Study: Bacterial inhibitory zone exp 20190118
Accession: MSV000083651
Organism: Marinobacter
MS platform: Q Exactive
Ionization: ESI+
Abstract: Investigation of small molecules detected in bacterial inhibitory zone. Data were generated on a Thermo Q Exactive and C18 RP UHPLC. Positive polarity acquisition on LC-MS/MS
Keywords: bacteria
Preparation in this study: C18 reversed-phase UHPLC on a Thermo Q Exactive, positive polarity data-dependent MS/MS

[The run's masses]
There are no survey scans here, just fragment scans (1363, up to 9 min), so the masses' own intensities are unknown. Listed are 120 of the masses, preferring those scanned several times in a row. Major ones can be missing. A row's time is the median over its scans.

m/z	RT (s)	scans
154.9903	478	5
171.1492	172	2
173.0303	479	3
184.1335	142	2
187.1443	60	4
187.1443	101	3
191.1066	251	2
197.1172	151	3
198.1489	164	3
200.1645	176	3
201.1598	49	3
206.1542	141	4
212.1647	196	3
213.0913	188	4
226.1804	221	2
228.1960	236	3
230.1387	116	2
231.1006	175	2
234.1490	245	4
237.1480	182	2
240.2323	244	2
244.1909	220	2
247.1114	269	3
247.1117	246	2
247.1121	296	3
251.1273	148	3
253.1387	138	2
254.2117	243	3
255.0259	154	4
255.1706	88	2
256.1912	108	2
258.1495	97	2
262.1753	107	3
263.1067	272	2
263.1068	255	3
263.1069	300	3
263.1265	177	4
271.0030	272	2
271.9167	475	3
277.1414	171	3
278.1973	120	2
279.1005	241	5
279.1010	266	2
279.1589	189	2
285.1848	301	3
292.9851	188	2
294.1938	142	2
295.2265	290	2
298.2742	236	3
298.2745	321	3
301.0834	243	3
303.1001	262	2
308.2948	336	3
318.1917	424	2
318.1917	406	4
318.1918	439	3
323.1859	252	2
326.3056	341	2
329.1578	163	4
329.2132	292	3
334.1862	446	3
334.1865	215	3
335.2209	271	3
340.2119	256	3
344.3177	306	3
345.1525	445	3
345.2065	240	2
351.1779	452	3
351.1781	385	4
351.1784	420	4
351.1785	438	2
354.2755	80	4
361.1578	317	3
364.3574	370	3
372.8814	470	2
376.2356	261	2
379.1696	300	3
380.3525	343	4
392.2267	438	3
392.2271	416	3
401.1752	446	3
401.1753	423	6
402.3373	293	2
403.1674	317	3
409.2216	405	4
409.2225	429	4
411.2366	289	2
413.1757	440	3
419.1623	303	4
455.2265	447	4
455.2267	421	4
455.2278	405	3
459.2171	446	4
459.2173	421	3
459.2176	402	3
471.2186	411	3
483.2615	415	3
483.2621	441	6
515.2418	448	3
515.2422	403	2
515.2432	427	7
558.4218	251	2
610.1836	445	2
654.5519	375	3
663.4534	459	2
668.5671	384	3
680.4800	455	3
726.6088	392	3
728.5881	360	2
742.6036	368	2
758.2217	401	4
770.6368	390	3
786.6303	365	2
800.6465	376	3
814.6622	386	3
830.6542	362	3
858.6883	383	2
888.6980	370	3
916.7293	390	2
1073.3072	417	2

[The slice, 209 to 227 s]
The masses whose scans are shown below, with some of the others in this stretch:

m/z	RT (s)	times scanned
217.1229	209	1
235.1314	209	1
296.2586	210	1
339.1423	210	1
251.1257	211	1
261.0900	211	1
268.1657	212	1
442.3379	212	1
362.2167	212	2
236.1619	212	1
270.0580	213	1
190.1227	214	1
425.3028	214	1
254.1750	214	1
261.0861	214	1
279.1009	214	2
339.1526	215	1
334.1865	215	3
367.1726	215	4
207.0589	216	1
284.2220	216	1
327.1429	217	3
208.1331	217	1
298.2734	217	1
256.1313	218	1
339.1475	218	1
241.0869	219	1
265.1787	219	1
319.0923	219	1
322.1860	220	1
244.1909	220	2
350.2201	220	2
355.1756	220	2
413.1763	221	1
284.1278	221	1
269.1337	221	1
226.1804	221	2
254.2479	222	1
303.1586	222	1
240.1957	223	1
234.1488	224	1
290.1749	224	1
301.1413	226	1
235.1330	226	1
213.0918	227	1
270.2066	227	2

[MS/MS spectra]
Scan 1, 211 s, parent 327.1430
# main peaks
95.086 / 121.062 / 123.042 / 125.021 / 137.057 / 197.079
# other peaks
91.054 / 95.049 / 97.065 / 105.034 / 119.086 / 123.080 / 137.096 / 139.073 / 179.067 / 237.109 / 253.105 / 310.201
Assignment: Ion C14H24NaO7+, likely [M+Na]+ of C14H24O7; structure open. (p = 0.81).
Peak assignments: 253.105 = C11H18NaO5+ (loss of C3H6O2) | 237.109 = C11H18NaO4+ (loss of C3H6O3) | 197.079 = C8H14NaO4+ | 179.067 = C8H12NaO3+ | 139.073 = C6H12NaO2+ | 137.096 = C9H13O+ | 137.057 = C6H10NaO2+ | 125.021 = C4H6NaO3+ | 123.080 = C8H11O+ | 123.042 = C5H8NaO2+ | 121.062 = C6H10NaO+ | 119.086 = C9H11+ | 105.034 = C7H5O+ | 97.065 = C6H9O+ | 95.086 = C7H11+ | 95.049 = C6H7O+ | 91.054 = C7H7+

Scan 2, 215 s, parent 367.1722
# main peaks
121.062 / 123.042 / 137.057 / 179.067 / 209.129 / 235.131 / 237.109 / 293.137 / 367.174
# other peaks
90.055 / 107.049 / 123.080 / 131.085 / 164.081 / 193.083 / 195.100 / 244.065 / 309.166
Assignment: Ion C17H28NaO7+, likely [M+Na]+ of C17H28O7; structure open. (p = 0.80).
Peak assignments: 367.174 = precursor | 309.166 = C15H26NaO5+ (loss of C2H2O2) | 293.137 = C14H22NaO5+ (loss of C3H6O2) | 237.109 = C11H18NaO4+ | 235.131 = C12H20NaO3+ | 195.100 = C9H16NaO3+ | 193.083 = C9H14NaO3+ | 179.067 = C8H12NaO3+ | 137.057 = C6H10NaO2+ | 131.085 = C10H11+ | 123.080 = C8H11O+ | 123.042 = C5H8NaO2+ | 121.062 = C6H10NaO+ | 107.049 = C7H7O+

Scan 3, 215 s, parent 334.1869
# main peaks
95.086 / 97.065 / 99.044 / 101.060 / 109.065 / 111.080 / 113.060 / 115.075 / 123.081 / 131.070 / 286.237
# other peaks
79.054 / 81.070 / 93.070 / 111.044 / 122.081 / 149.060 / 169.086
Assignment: Ion C15H28NO7+, likely [M+NH4]+ of C15H24O7; structure open. This scan alone may not settle the call. (p = 0.85).
Peak assignments: 169.086 = C9H13O3+ | 149.060 = C9H9O2+ | 131.070 = C6H11O3+ | 123.081 = C8H11O+ | 115.075 = C6H11O2+ | 113.060 = C6H9O2+ | 111.080 = C7H11O+ | 111.044 = C6H7O2+ | 109.065 = C7H9O+ | 101.060 = C5H9O2+ | 99.044 = C5H7O2+ | 97.065 = C6H9O+ | 95.086 = C7H11+ | 93.070 = C7H9+ | 81.070 = C6H9+ | 79.054 = C6H7+

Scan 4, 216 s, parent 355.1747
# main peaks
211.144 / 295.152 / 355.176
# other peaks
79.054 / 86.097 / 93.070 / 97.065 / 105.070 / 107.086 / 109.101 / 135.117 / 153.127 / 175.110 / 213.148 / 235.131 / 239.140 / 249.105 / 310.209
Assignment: Small ions: 135.117 C10H15+, 109.101 C8H13+, 107.086 C8H11+, 105.070 C8H9+, 97.065 C6H9O+, 93.070 C7H9+, 86.097 C5H12N+, 79.054 C6H7+.

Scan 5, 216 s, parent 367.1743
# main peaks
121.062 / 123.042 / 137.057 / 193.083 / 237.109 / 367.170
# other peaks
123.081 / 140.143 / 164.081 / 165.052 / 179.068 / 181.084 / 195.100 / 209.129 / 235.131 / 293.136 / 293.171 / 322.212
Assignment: Small ions: 140.143 C9H18N+.

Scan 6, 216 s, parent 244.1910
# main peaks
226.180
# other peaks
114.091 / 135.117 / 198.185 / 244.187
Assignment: [M+H]+ of C13H25NO3; best candidate, uncertain: 5-(dibutylamino)-5-oxopentanoic acid, CCCCN(CCCC)C(=O)CCCC(=O)O. (p = 0.51). Likely class: Fatty Acyls.
Peak assignments: 226.180 = C13H24NO2+ (loss of H2O) | 198.185 = C12H24NO+ (loss of CH2O2)
Candidates for C13H25NO3 [M+H]+, with the chance of each: 5-(dibutylamino)-5-oxopentanoic acid, CCCCN(CCCC)C(=O)CCCC(=O)O, p=51% | 5-[bis(2-methylpropyl)amino]-5-oxopentanoic acid, CC(C)CN(CC(C)C)C(=O)CCCC(=O)O, p=5% | other, p=44%

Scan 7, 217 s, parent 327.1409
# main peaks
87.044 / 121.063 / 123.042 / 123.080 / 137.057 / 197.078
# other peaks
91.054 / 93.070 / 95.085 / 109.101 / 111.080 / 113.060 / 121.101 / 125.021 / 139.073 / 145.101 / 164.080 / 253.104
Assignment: Ion C14H24NaO7+, likely [M+Na]+ of C14H24O7; structure open. (p = 0.74).
Peak assignments: 253.104 = C11H18NaO5+ (loss of C3H6O2) | 197.078 = C8H14NaO4+ | 145.101 = C11H13+ | 139.073 = C6H12NaO2+ | 137.057 = C6H10NaO2+ | 125.021 = C4H6NaO3+ | 123.080 = C8H11O+ | 123.042 = C5H8NaO2+ | 121.101 = C9H13+ | 121.063 = C6H10NaO+ | 113.060 = C6H9O2+ | 111.080 = C7H11O+ | 109.101 = C8H13+ | 95.085 = C7H11+ | 93.070 = C7H9+ | 91.054 = C7H7+ | 87.044 = C4H7O2+

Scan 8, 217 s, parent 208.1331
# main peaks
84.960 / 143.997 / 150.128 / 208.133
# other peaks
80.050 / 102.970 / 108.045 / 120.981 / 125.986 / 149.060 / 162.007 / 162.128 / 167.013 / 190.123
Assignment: The ion is C12H18NO2+. This scan alone may not settle the call. Some main peaks are unassigned, so the spectrum may be mixed.

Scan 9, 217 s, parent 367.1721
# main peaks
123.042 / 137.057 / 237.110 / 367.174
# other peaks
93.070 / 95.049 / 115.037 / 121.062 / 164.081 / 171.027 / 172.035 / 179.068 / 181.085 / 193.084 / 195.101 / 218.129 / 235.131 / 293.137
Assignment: Ion C17H28NaO7+, likely [M+Na]+ of C17H28O7; structure open. (p = 0.80).
Peak assignments: 367.174 = precursor | 237.110 = C11H18NaO4+ | 235.131 = C12H20NaO3+ | 218.129 = C14H18O2+• | 195.101 = C11H15O3+ | 193.084 = C9H14NaO3+ | 179.068 = C8H12NaO3+ | 171.027 = C5H8NaO5+ | 137.057 = C6H10NaO2+ | 123.042 = C5H8NaO2+ | 121.062 = C6H10NaO+ | 115.037 = C3H8NaO3+ | 95.049 = C6H7O+ | 93.070 = C7H9+

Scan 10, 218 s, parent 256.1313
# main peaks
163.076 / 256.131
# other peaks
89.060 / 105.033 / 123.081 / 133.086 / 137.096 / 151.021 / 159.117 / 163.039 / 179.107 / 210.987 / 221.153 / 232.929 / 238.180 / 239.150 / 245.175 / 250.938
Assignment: Ion C14H19NNaO2+, likely [M+Na]+ of C14H19NO2; structure open. Another ion of the same compound would help confirm this. (p = 0.76).
Peak assignments: 256.131 = precursor | 179.107 = C11H15O2+ (loss of C3H4NNa) | 163.076 = C10H11O2+ (loss of C4H8NNa) | 159.117 = C12H15+ (loss of C2H4NNaO2) | 137.096 = C9H13O+ | 123.081 = C8H11O+ | 105.033 = C7H5O+

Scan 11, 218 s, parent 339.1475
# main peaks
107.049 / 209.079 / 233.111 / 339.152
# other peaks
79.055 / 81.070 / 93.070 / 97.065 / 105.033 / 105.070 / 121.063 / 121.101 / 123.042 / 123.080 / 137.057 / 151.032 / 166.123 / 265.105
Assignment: Small ions: 105.070 C8H9+, 93.070 C7H9+, 79.055 C6H7+.

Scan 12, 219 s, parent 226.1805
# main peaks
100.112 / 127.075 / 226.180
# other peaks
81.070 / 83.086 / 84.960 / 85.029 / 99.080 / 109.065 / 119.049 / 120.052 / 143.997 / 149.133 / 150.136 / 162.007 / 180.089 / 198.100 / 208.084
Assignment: Elutes with scan 6, and the two masses fit one molecule, C13H25NO3, as [M+H]+ there and [M+H-H2O]+ here. Without that clue: [M+H]+ of C13H23NO2; best candidate, uncertain: N-cyclohexyl-6-oxoheptanamide, CC(=O)CCCCC(=O)NC1CCCCC1. (p = 0.56).
Peak assignments: 226.180 = precursor | 127.075 = C7H11O2+ (loss of C6H13N) | 119.049 = C8H7O+ | 109.065 = C7H9O+ | 100.112 = C6H14N+ | 85.029 = C4H5O2+ | 81.070 = C6H9+
Candidates for C13H23NO2 [M+H]+, with the chance of each: N-cyclohexyl-6-oxoheptanamide, CC(=O)CCCCC(=O)NC1CCCCC1, p=56% | other, p=44%

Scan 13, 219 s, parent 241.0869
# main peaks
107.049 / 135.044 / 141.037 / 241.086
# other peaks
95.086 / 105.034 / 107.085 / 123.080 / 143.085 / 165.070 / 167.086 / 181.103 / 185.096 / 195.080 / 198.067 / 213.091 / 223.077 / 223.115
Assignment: Tentative composition C15H13O3+. (p = 0.82).
Peak assignments: 241.086 = precursor | 213.091 = C14H13O2+ (loss of CO) | 195.080 = C14H11O+ (loss of CH2O2) | 185.096 = C13H13O+ (loss of C2O2) | 167.086 = C13H11+ (loss of C2H2O3) | 143.085 = C11H11+ (loss of C4H2O3) | 135.044 = C8H7O2+ | 107.049 = C7H7O+ | 105.034 = C7H5O+

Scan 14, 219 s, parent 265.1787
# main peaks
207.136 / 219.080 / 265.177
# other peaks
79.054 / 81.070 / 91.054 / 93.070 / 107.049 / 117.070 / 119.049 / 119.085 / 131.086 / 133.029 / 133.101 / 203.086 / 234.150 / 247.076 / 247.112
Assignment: Small ions: 133.101 C10H13+, 131.086 C10H11+, 119.085 C9H11+, 117.070 C9H9+, 107.049 C7H7O+, 93.070 C7H9+, 91.054 C7H7+, 81.070 C6H9+, 79.054 C6H7+.

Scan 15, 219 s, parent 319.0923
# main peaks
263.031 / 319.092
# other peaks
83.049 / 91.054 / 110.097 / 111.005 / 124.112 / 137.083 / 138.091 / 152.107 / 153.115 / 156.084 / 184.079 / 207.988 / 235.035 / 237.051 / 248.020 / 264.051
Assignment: Ion C16H19N2OS2+, likely [M+H]+ of C16H18N2OS2; structure open. (p = 0.98). Likely class: Benzothiazoles.
Peak assignments: 319.092 = precursor | 264.051 = C13H14NOS2+ (loss of C3H5N) | 263.031 = C12H11N2OS2+ (loss of C4H8) | 248.020 = C12H10NOS2+ (loss of C4H9N) | 237.051 = C11H13N2S2+ (loss of C5H6O) | 235.035 = C11H11N2S2+ (loss of C5H8O) | 207.988 = C9H6NOS2+ | 184.079 = C9H14NOS+ | 156.084 = C8H14NS+ | 152.107 = C9H14NO+ | 138.091 = C8H12NO+ | 124.112 = C8H14N+ | 110.097 = C7H12N+ | 91.054 = C7H7+ | 83.049 = C5H7O+

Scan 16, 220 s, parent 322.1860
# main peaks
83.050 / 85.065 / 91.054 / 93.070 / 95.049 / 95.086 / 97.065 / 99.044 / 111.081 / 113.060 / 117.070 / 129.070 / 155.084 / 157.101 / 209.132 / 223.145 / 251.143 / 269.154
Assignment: Ion C14H28NO7+, likely [M+NH4]+ of C14H24O7; structure open. This scan alone may not settle the call. (p = 0.71).
Peak assignments: 157.101 = C12H13+ | 129.070 = C10H9+ | 117.070 = C9H9+ | 113.060 = C6H9O2+ | 111.081 = C7H11O+ | 99.044 = C5H7O2+ | 97.065 = C6H9O+ | 95.086 = C7H11+ | 95.049 = C6H7O+ | 93.070 = C7H9+ | 91.054 = C7H7+ | 85.065 = C5H9O+ | 83.050 = C5H7O+

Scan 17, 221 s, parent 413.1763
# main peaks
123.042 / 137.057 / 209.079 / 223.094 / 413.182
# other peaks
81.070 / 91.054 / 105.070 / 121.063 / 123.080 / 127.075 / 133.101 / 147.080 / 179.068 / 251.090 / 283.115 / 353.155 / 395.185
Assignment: Mass differences fit C2H4O2 to 353.155. Small ions: 133.101 C10H13+, 105.070 C8H9+, 91.054 C7H7+, 81.070 C6H9+.

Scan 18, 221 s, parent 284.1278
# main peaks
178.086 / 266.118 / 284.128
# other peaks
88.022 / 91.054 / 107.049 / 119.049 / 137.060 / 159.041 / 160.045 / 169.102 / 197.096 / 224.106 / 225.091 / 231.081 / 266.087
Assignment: The ion is C17H18NO3+. (p = 0.99).
Peak assignments: 284.128 = precursor | 266.118 = C17H16NO2+ (loss of H2O) | 225.091 = C15H13O2+ (loss of C2H5NO) | 197.096 = C14H13O+ (loss of C3H5NO2) | 178.086 = C10H12NO2+ | 137.060 = C8H9O2+ | 119.049 = C8H7O+ | 107.049 = C7H7O+

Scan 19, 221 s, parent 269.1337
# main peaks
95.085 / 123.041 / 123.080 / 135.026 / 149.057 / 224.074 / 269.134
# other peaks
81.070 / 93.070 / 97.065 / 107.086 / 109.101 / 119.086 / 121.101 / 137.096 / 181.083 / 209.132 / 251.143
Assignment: Small ions: 121.101 C9H13+, 119.086 C9H11+, 109.101 C8H13+, 107.086 C8H11+, 97.065 C6H9O+, 93.070 C7H9+, 81.070 C6H9+.

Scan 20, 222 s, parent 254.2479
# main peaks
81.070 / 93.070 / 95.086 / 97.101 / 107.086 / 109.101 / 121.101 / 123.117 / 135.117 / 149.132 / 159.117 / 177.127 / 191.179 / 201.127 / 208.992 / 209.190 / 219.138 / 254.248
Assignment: Tentative composition C16H32NO+. This scan alone may not settle the call. (p = 0.64).
Peak assignments: 254.248 = precursor | 209.190 = C14H25O+ (loss of C2H7N) | 191.179 = C14H23+ | 135.117 = C10H15+ | 123.117 = C9H15+ | 121.101 = C9H13+ | 109.101 = C8H13+ | 107.086 = C8H11+ | 97.101 = C7H13+ | 95.086 = C7H11+ | 93.070 = C7H9+ | 81.070 = C6H9+
Candidates for C16H28O [M+NH4]+, with the chance of each: 3-methoxy-3,7,11-trimethyldodeca-1,6,10-triene, C=CC(C)(CCC=C(C)CCC=C(C)C)OC, p=10% | 1-methoxy-3,7,11-trimethyldodeca-2,6,10-triene, COCC=C(C)CCC=C(C)CCC=C(C)C, p=3% | other, p=87%

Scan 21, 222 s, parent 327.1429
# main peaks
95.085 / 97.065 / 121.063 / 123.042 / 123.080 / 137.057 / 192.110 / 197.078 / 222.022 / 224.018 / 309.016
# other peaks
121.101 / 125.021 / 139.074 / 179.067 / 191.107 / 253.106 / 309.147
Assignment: Ion C14H24NaO7+, likely [M+Na]+ of C14H24O7; structure open. This scan alone may not settle the call. (p = 0.79).
Peak assignments: 197.078 = C8H14NaO4+ | 191.107 = C12H15O2+ | 179.067 = C8H12NaO3+ | 139.074 = C6H12NaO2+ | 137.057 = C6H10NaO2+ | 125.021 = C4H6NaO3+ | 123.080 = C8H11O+ | 123.042 = C5H8NaO2+ | 121.101 = C9H13+ | 121.063 = C6H10NaO+ | 97.065 = C6H9O+ | 95.085 = C7H11+

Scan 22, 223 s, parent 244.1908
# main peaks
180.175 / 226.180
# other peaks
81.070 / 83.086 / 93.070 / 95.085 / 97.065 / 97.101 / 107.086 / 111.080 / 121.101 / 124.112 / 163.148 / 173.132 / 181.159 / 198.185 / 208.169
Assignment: Ion C13H26NO3+, likely [M+H]+ of C13H25NO3; structure open. (p = 0.99). Likely class: Fatty Acyls.
Peak assignments: 226.180 = C13H24NO2+ (loss of H2O) | 208.169 = C13H22NO+ (loss of 2 H2O) | 198.185 = C12H24NO+ (loss of CH2O2) | 181.159 = C12H21O+ (loss of CH5NO2) | 180.175 = C12H22N+ (loss of CH2O2 + H2O) | 173.132 = C13H17+ | 163.148 = C12H19+ | 121.101 = C9H13+ | 107.086 = C8H11+ | 97.101 = C7H13+ | 95.085 = C7H11+ | 83.086 = C6H11+ | 81.070 = C6H9+
Candidates for C13H25NO3 [M+H]+, with the chance of each: 13-amino-13-oxotridecanoic acid, NC(=O)CCCCCCCCCCCC(=O)O (in silico), p=21% | other, p=79%

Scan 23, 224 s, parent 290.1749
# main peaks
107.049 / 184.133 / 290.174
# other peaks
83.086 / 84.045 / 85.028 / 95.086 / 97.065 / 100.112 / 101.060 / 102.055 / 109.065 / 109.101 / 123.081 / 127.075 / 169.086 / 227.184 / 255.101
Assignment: Tentative composition C17H24NO3+. (p = 0.84).
Peak assignments: 290.174 = precursor | 184.133 = C10H18NO2+ | 169.086 = C9H13O3+ | 107.049 = C7H7O+ | 102.055 = C4H8NO2+ | 100.112 = C6H14N+ | 85.028 = C4H5O2+ | 84.045 = C4H6NO+

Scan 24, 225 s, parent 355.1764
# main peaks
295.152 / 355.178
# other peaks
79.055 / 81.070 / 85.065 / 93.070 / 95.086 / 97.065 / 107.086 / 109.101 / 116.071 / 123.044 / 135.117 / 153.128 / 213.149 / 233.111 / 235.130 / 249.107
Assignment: Tentative composition C18H27O7+. (p = 0.56).
Peak assignments: 355.178 = precursor | 213.149 = C12H21O3+ | 153.128 = C10H17O+ | 135.117 = C10H15+ | 123.044 = C7H7O2+ | 109.101 = C8H13+ | 107.086 = C8H11+ | 97.065 = C6H9O+ | 95.086 = C7H11+ | 93.070 = C7H9+ | 85.065 = C5H9O+ | 81.070 = C6H9+ | 79.055 = C6H7+

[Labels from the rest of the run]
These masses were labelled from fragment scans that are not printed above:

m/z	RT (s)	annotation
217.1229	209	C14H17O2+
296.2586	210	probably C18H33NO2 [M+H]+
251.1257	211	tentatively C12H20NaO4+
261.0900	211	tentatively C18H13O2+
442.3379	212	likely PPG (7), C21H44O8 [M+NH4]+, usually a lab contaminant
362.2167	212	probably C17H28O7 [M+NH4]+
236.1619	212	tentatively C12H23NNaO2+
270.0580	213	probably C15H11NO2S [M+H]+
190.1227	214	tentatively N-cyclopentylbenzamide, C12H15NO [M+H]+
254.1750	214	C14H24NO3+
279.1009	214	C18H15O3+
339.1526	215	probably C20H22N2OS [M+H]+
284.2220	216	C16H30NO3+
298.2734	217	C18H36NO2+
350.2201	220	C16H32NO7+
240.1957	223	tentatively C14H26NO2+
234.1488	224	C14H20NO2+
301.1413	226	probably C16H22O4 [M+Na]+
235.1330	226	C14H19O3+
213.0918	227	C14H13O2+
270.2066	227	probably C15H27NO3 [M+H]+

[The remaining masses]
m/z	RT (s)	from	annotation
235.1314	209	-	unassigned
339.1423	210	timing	probably [M+Na]+ of the molecule that gives 334.1865 (C15H24O7)
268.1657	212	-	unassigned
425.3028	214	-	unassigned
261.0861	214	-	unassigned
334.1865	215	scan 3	probably C15H24O7 [M+NH4]+
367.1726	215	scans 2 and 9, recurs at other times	probably C17H28O7 [M+Na]+ (perhaps background, or a peak's tail)
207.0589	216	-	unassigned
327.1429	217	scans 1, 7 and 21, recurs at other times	probably C14H24O7 [M+Na]+ (perhaps background, or a peak's tail)
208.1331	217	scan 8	probably C12H18NO2+ (the spectrum may be mixed)
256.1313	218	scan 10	probably C14H19NO2 [M+Na]+
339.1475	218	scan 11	unassigned
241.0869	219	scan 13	tentatively C15H13O3+
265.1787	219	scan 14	unassigned
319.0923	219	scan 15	probably C16H18N2OS2 [M+H]+
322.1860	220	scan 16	probably C14H24O7 [M+NH4]+
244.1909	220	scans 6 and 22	tentatively 5-(dibutylamino)-5-oxopentanoic acid, C13H25NO3 [M+H]+
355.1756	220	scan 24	tentatively C18H27O7+
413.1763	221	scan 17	unassigned
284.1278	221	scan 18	C17H18NO3+
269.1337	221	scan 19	unassigned
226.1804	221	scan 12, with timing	tentatively N-cyclohexyl-6-oxoheptanamide, C13H23NO2 [M+H]+, though it may just be [M+H-H2O]+ of the molecule that gives 244.1909 (tentatively 5-(dibutylamino)-5-oxopentanoic acid)
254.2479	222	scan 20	tentatively C16H32NO+
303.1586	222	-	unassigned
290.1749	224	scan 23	tentatively C17H24NO3+

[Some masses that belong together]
- At 215 s, 2 masses probably come from one molecule, C15H24O7: 334.1865 [M+NH4]+ and 339.1423 [M+Na]+.